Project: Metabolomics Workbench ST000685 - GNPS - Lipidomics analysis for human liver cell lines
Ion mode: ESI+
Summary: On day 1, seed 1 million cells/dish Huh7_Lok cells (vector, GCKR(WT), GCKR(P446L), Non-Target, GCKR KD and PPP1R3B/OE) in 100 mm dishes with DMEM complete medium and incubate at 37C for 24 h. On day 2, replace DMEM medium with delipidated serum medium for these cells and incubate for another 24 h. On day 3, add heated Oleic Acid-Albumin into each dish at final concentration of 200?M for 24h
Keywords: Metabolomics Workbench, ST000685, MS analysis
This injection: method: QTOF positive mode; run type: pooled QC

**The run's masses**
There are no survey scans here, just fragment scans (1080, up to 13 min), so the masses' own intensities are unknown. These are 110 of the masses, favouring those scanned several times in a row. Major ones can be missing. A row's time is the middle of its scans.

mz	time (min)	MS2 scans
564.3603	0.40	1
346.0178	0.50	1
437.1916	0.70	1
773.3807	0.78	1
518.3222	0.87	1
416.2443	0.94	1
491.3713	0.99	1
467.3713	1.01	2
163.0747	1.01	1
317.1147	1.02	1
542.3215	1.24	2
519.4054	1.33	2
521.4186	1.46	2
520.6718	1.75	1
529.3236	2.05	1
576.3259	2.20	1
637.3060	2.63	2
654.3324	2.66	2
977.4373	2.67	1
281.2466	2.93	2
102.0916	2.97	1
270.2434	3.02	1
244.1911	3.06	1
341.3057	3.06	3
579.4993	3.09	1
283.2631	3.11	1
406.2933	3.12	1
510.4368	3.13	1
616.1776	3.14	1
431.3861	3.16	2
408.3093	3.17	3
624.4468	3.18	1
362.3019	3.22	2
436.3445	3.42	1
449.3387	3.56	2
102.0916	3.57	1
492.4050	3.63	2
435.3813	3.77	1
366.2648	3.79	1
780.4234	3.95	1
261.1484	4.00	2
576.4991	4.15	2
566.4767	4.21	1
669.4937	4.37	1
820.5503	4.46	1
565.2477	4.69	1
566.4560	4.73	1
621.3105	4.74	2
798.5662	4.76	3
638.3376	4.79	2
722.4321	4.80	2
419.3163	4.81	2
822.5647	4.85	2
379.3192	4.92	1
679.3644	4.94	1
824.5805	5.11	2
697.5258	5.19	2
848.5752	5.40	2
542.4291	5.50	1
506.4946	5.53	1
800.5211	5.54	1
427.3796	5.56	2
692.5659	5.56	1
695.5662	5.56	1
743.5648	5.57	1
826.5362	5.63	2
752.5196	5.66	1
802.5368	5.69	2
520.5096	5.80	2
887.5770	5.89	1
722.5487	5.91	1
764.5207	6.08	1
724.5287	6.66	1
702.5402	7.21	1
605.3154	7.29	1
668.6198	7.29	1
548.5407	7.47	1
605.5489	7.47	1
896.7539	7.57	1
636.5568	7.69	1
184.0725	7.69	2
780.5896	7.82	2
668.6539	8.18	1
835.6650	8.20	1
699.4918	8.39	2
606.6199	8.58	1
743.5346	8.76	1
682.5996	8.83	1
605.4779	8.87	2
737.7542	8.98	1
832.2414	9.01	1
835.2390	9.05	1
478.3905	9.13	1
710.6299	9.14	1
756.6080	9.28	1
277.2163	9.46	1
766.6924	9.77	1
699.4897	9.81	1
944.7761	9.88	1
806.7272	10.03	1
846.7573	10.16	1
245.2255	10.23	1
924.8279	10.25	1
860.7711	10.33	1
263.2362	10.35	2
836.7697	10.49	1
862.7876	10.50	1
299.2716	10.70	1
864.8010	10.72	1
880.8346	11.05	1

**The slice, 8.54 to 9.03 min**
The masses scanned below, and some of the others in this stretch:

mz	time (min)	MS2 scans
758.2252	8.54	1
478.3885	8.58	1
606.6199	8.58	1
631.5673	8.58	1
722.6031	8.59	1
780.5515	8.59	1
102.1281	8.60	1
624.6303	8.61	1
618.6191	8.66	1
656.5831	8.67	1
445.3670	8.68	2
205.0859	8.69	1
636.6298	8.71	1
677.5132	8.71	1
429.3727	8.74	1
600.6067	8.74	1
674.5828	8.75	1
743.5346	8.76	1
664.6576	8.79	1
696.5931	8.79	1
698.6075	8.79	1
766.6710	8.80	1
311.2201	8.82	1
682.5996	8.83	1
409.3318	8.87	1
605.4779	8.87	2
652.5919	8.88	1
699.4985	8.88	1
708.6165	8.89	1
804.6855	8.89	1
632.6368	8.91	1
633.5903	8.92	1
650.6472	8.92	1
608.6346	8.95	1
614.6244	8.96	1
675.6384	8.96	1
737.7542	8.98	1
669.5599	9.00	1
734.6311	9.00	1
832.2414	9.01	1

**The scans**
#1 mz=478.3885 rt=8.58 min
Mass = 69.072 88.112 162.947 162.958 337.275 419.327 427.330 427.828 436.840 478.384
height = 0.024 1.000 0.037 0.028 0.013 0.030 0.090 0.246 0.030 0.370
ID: Ion formula probably C29H52NO4+. A better scan would help confirm this. Estimated probability 0.86.
Peak formulas, by exact mass: 88.112: C5H14N+; 478.384: precursor

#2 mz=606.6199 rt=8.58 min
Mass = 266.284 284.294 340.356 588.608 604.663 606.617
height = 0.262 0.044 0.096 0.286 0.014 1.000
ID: The ion is C40H80NO2+. Estimated probability 1.00.
Peak formulas, by exact mass: 266.284: C18H36N+; 284.294: C18H38NO+; 340.356: C22H46NO+; 588.608: C40H78NO+ loss of H2O; 606.617: precursor

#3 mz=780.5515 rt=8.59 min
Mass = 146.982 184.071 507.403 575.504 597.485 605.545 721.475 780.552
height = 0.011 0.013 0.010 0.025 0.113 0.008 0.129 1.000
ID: Likely formula C42H80NO8P ([M+Na]+, ion C42H80NNaO8P+). Estimated probability 0.79. Likely class: Glycerophospholipids.
Peak formulas, by exact mass: 146.982: C2H5NaO4P+; 721.475: C39H71NaO8P+ loss of C3H9N; 780.552: precursor

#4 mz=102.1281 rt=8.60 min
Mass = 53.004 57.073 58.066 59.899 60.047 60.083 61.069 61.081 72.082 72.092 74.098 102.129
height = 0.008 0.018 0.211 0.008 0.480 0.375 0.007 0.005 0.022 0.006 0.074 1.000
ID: Ion formula probably C6H16N+.

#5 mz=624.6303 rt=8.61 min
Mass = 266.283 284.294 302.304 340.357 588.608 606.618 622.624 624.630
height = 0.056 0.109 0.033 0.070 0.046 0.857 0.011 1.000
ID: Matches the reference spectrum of Cer 40:0;O2: C40H81NO3, ion [M+H]+. Only the total of carbons and double bonds is known. (ceramide).
Peak formulas, by exact mass: 266.283: C18H36N+; 284.294: C18H38NO+; 302.304: C18H40NO2+; 340.357: C22H46NO+; 588.608: C40H78NO+ loss of 2 H2O; 606.618: C40H80NO2+ loss of H2O

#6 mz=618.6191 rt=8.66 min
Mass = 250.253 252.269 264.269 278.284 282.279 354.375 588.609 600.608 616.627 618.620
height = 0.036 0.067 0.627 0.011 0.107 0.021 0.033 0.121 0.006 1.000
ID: The ion is C41H80NO2+. Estimated probability 1.00. Likely class: Sphingolipids.
Peak formulas, by exact mass: 250.253: C17H32N+; 252.269: C17H34N+; 264.269: C18H34N+; 282.279: C18H36NO+; 588.609: C40H78NO+ loss of CH2O; 600.608: C41H78NO+ loss of H2O; 618.620: precursor

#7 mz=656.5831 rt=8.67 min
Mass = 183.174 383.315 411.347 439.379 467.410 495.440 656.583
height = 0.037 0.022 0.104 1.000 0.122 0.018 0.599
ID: Lipid: TG 36:0 (C39H74O6, [M+NH4]+). Sum composition; the individual chains are not resolved.
Peak formulas, by exact mass: 411.347: C25H47O4+; 439.379: C27H51O4+; 467.410: C29H55O4+ loss of C10H23NO2; 656.583: precursor

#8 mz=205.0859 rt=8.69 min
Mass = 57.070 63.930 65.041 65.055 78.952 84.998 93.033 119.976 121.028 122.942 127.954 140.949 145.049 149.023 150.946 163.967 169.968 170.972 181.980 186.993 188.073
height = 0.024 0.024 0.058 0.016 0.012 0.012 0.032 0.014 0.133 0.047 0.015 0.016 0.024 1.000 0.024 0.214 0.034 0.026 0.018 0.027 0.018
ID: Likely Monobutyl phthalate, CCCCOC(=O)c1ccccc1C(=O)O or a close isomer (C12H14O4, [M+H-H2O]+). Estimated probability 0.82. Likely class: Benzene and substituted derivatives.
Candidates for C12H14O4 [M+H-H2O]+, with the chance of each: Monobutyl phthalate, CCCCOC(=O)c1ccccc1C(=O)O (0.39); other (0.61)
Peak formulas, by exact mass: 121.028: C7H5O2+ loss of C5H8O; 149.023: C8H5O3+ loss of C4H8

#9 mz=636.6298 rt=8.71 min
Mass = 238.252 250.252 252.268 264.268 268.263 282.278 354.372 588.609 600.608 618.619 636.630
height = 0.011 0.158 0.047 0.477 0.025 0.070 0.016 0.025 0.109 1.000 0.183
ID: Cer 41:1;O2, C41H81NO3, [M+H]+; ceramide by its class-specific fragments. Sum composition; the individual chains are not resolved.
Peak formulas, by exact mass: 250.252: C17H32N+; 252.268: C17H34N+; 264.268: C18H34N+; 282.278: C18H36NO+; 600.608: C41H78NO+ loss of 2 H2O; 618.619: C41H80NO2+ loss of H2O; 636.630: precursor

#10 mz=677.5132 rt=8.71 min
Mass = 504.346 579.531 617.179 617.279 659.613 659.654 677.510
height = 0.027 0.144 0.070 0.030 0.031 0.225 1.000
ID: Elutes with scan 7, and the two masses fit one molecule, C39H74O6, as [M+NH4]+ there and [M+K]+ here. The ion is then C39H74KO6+.

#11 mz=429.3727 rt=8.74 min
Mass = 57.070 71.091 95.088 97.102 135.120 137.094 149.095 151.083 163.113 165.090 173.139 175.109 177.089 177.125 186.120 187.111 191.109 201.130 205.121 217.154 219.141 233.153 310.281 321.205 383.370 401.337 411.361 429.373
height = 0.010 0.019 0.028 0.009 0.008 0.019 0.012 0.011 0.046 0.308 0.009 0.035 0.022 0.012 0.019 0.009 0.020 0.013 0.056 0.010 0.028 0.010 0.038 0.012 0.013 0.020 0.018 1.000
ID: The ion is C29H49O2+. Estimated probability 0.96. Likely class: Prenol lipids. A better scan would help confirm this.
Candidates for C29H48O2 [M+H]+, with the chance of each: Cc1c(C)c2c(c(C)c1O)CCC(C)(C=CCC(C)CCCC(C)CCCC(C)C)O2 (0.23); other (0.77)
Peak formulas, by exact mass: 165.090: C10H13O2+; 205.121: C13H17O2+; 411.361: C29H47O+ loss of H2O; 429.373: precursor

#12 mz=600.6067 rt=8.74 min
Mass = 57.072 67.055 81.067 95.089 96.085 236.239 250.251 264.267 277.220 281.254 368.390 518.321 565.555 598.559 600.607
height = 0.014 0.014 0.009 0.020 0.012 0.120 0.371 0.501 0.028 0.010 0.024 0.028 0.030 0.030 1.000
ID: Appears at about the same time as scan 9, and together they fit one molecule, C41H81NO3, as [M+H]+ there and [M+H-2H2O]+ here. Likely the lipid Cer 41:1;O2 (C41H81NO3, [M+H-2H2O]+). Estimated probability 0.79.
Peak formulas, by exact mass: 250.251: C17H32N+; 264.267: C18H34N+; 368.390: C24H50NO+; 600.607: precursor

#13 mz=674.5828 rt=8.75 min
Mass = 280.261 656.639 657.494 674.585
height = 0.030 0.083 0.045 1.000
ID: Comes out with scan 9, and the two masses fit one molecule, C41H81NO3, as [M+H]+ there and [M+K]+ here. The ion is then C41H81KNO3+.

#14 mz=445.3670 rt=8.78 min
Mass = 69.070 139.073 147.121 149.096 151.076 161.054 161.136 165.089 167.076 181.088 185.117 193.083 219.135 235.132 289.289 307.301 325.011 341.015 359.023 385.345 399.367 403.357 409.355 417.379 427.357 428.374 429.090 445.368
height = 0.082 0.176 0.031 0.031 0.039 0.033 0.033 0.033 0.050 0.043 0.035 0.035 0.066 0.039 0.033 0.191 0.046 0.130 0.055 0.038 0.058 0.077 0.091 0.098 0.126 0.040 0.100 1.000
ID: Ion formula probably C29H49O3+.

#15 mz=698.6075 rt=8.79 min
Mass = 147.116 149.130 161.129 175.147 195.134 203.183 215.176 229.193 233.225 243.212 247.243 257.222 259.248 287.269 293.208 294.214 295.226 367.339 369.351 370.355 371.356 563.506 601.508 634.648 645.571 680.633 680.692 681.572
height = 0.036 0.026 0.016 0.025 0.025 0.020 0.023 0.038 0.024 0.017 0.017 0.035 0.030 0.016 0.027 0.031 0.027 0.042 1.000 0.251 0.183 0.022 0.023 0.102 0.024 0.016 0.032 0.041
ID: Likely formula C45H76O4 ([M+NH4]+, ion C45H80NO4+). Estimated probability 0.91. Likely class: Steroids and steroid derivatives.
Peak formulas, by exact mass: 369.351: C27H45+

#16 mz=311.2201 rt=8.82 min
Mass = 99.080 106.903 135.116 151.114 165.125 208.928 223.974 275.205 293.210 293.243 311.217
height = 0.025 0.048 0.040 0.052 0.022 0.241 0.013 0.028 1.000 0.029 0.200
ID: Ion formula probably C18H31O4+. The call may need more than this one scan. Estimated probability 0.64.
Peak formulas, by exact mass: 293.210: C18H29O3+ loss of H2O; 311.217: precursor

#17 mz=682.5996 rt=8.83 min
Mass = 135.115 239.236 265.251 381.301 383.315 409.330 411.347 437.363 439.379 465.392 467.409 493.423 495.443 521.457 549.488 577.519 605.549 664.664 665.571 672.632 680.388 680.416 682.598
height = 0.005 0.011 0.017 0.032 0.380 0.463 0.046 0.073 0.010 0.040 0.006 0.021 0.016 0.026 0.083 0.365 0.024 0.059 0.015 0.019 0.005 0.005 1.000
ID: triacylglycerol; TG 38:1; C41H76O6; [M+NH4]+.
Peak formulas, by exact mass: 381.301: C23H41O4+; 383.315: C23H43O4+; 409.330: C25H45O4+; 411.347: C25H47O4+; 437.363: C27H49O4+; 465.392: C29H53O4+; 493.423: C31H57O4+ loss of C10H23NO2; 521.457: C33H61O4+ loss of C8H19NO2; 549.488: C35H65O4+ loss of C6H15NO2; 577.519: C37H69O4+ loss of C4H11NO2; 605.549: C39H73O4+ loss of C2H7NO2; 682.598: precursor

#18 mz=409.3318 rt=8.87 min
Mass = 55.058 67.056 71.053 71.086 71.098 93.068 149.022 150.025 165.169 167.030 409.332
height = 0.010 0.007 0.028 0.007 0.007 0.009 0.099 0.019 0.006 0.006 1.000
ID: Ion formula probably C25H45O4+. A better scan would help confirm this.

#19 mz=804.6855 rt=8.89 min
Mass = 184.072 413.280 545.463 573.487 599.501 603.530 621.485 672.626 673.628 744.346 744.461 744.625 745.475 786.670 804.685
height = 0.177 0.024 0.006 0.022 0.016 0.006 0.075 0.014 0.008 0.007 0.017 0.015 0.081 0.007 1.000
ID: [M+H]+ of PC O-38:0, C46H94NO7P (rule-based lipid annotation).
Peak formulas, by exact mass: 184.072: C5H15NO4P+; 621.485: C34H70O7P+ loss of C12H25N; 672.626: C44H82NO3+; 744.625: C43H87NO6P+ loss of C3H8O; 804.685: precursor

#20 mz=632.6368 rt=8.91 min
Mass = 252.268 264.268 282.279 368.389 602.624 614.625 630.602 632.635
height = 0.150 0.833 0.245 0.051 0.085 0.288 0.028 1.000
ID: The ion is C42H82NO2+. Estimated probability 1.00.
Peak formulas, by exact mass: 252.268: C17H34N+; 264.268: C18H34N+; 282.279: C18H36NO+; 368.389: C24H50NO+; 602.624: C41H80NO+ loss of CH2O; 614.625: C42H80NO+ loss of H2O; 632.635: precursor

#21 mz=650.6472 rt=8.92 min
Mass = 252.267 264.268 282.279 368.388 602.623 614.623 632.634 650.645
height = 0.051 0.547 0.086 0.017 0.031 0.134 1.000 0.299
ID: Cer 18:1;O2/24:0, C42H83NO3, [M+H]+; ceramide by its class-specific fragments.
Peak formulas, by exact mass: 252.267: C17H34N+; 264.268: C18H34N+; 282.279: C18H36NO+; 614.623: C42H80NO+ loss of 2 H2O; 632.634: C42H82NO2+ loss of H2O; 650.645: precursor

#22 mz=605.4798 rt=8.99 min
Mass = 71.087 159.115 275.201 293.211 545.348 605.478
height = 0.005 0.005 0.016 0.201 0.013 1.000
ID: Ion formula probably C37H65O6+. Estimated probability 0.75.
Peak formulas, by exact mass: 275.201: C18H27O2+; 293.211: C18H29O3+; 605.478: precursor

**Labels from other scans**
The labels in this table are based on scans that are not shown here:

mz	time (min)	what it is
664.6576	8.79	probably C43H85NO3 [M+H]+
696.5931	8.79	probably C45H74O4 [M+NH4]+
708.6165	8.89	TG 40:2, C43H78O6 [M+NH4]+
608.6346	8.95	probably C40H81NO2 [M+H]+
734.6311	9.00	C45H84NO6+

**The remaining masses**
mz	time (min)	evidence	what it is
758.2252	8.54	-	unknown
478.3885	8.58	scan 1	tentatively C29H52NO4+
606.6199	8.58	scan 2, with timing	probably [M+H-H2O]+ of the molecule that gives 624.6303 (putatively Cer 40:0;O2)
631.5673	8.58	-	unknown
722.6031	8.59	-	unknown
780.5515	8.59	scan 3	probably C42H80NO8P [M+Na]+
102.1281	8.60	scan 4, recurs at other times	tentatively C6H16N+ (perhaps background, or a peak's tail)
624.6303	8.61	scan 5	putatively Cer 40:0;O2, C40H81NO3 [M+H]+
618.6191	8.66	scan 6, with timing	probably [M+H-H2O]+ of the molecule that gives 636.6298 (Cer 41:1;O2)
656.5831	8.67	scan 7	TG 36:0, C39H74O6 [M+NH4]+
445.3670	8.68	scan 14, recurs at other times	tentatively C29H49O3+ (perhaps background, or a peak's tail)
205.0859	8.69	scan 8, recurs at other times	likely Monobutyl phthalate or an isomer, C12H14O4 [M+H-H2O]+, usually a lab contaminant (perhaps background, or a peak's tail)
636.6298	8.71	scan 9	Cer 41:1;O2, C41H81NO3 [M+H]+
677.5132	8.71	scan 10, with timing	probably [M+K]+ of the molecule that gives 656.5831 (TG 36:0)
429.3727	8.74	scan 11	probably C29H49O2+
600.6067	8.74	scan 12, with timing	probably [M+H-2H2O]+ of the molecule that gives 636.6298 (Cer 41:1;O2)
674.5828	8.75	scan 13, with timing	probably [M+K]+ of the molecule that gives 636.6298 (Cer 41:1;O2)
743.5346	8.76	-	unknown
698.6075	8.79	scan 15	probably C45H76O4 [M+NH4]+
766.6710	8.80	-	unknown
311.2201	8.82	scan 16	tentatively C18H31O4+
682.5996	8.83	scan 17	TG 38:1, C41H76O6 [M+NH4]+
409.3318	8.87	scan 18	tentatively C25H45O4+
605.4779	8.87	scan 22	tentatively C37H65O6+
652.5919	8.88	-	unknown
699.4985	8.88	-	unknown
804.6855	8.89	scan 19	PC O-38:0, C46H94NO7P [M+H]+
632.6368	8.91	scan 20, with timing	probably [M+H-H2O]+ of the molecule that gives 650.6472 (Cer 18:1;O2/24:0)
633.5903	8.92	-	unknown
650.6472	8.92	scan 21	Cer 18:1;O2/24:0, C42H83NO3 [M+H]+
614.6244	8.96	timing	probably [M+H-2H2O]+ of the molecule that gives 650.6472 (Cer 18:1;O2/24:0)
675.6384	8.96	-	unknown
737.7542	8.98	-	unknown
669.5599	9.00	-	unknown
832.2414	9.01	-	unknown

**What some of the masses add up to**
- At 8.61 min, 2 masses probably come from one molecule, putatively Cer 40:0;O2 (C40H81NO3): 624.6303 [M+H]+ and 606.6199 [M+H-H2O]+.
- At 8.67 min, 2 masses probably come from one molecule, TG 36:0 (C39H74O6): 656.5831 [M+NH4]+ and 677.5132 [M+K]+.
- At 8.71 min, 4 masses probably come from one molecule, Cer 41:1;O2 (C41H81NO3): 636.6298 [M+H]+, 674.5828 [M+K]+, 618.6191 [M+H-H2O]+ and 600.6067 [M+H-2H2O]+.
- At 8.92 min, 3 masses probably come from one molecule, Cer 18:1;O2/24:0 (C42H83NO3): 650.6472 [M+H]+, 632.6368 [M+H-H2O]+ and 614.6244 [M+H-2H2O]+.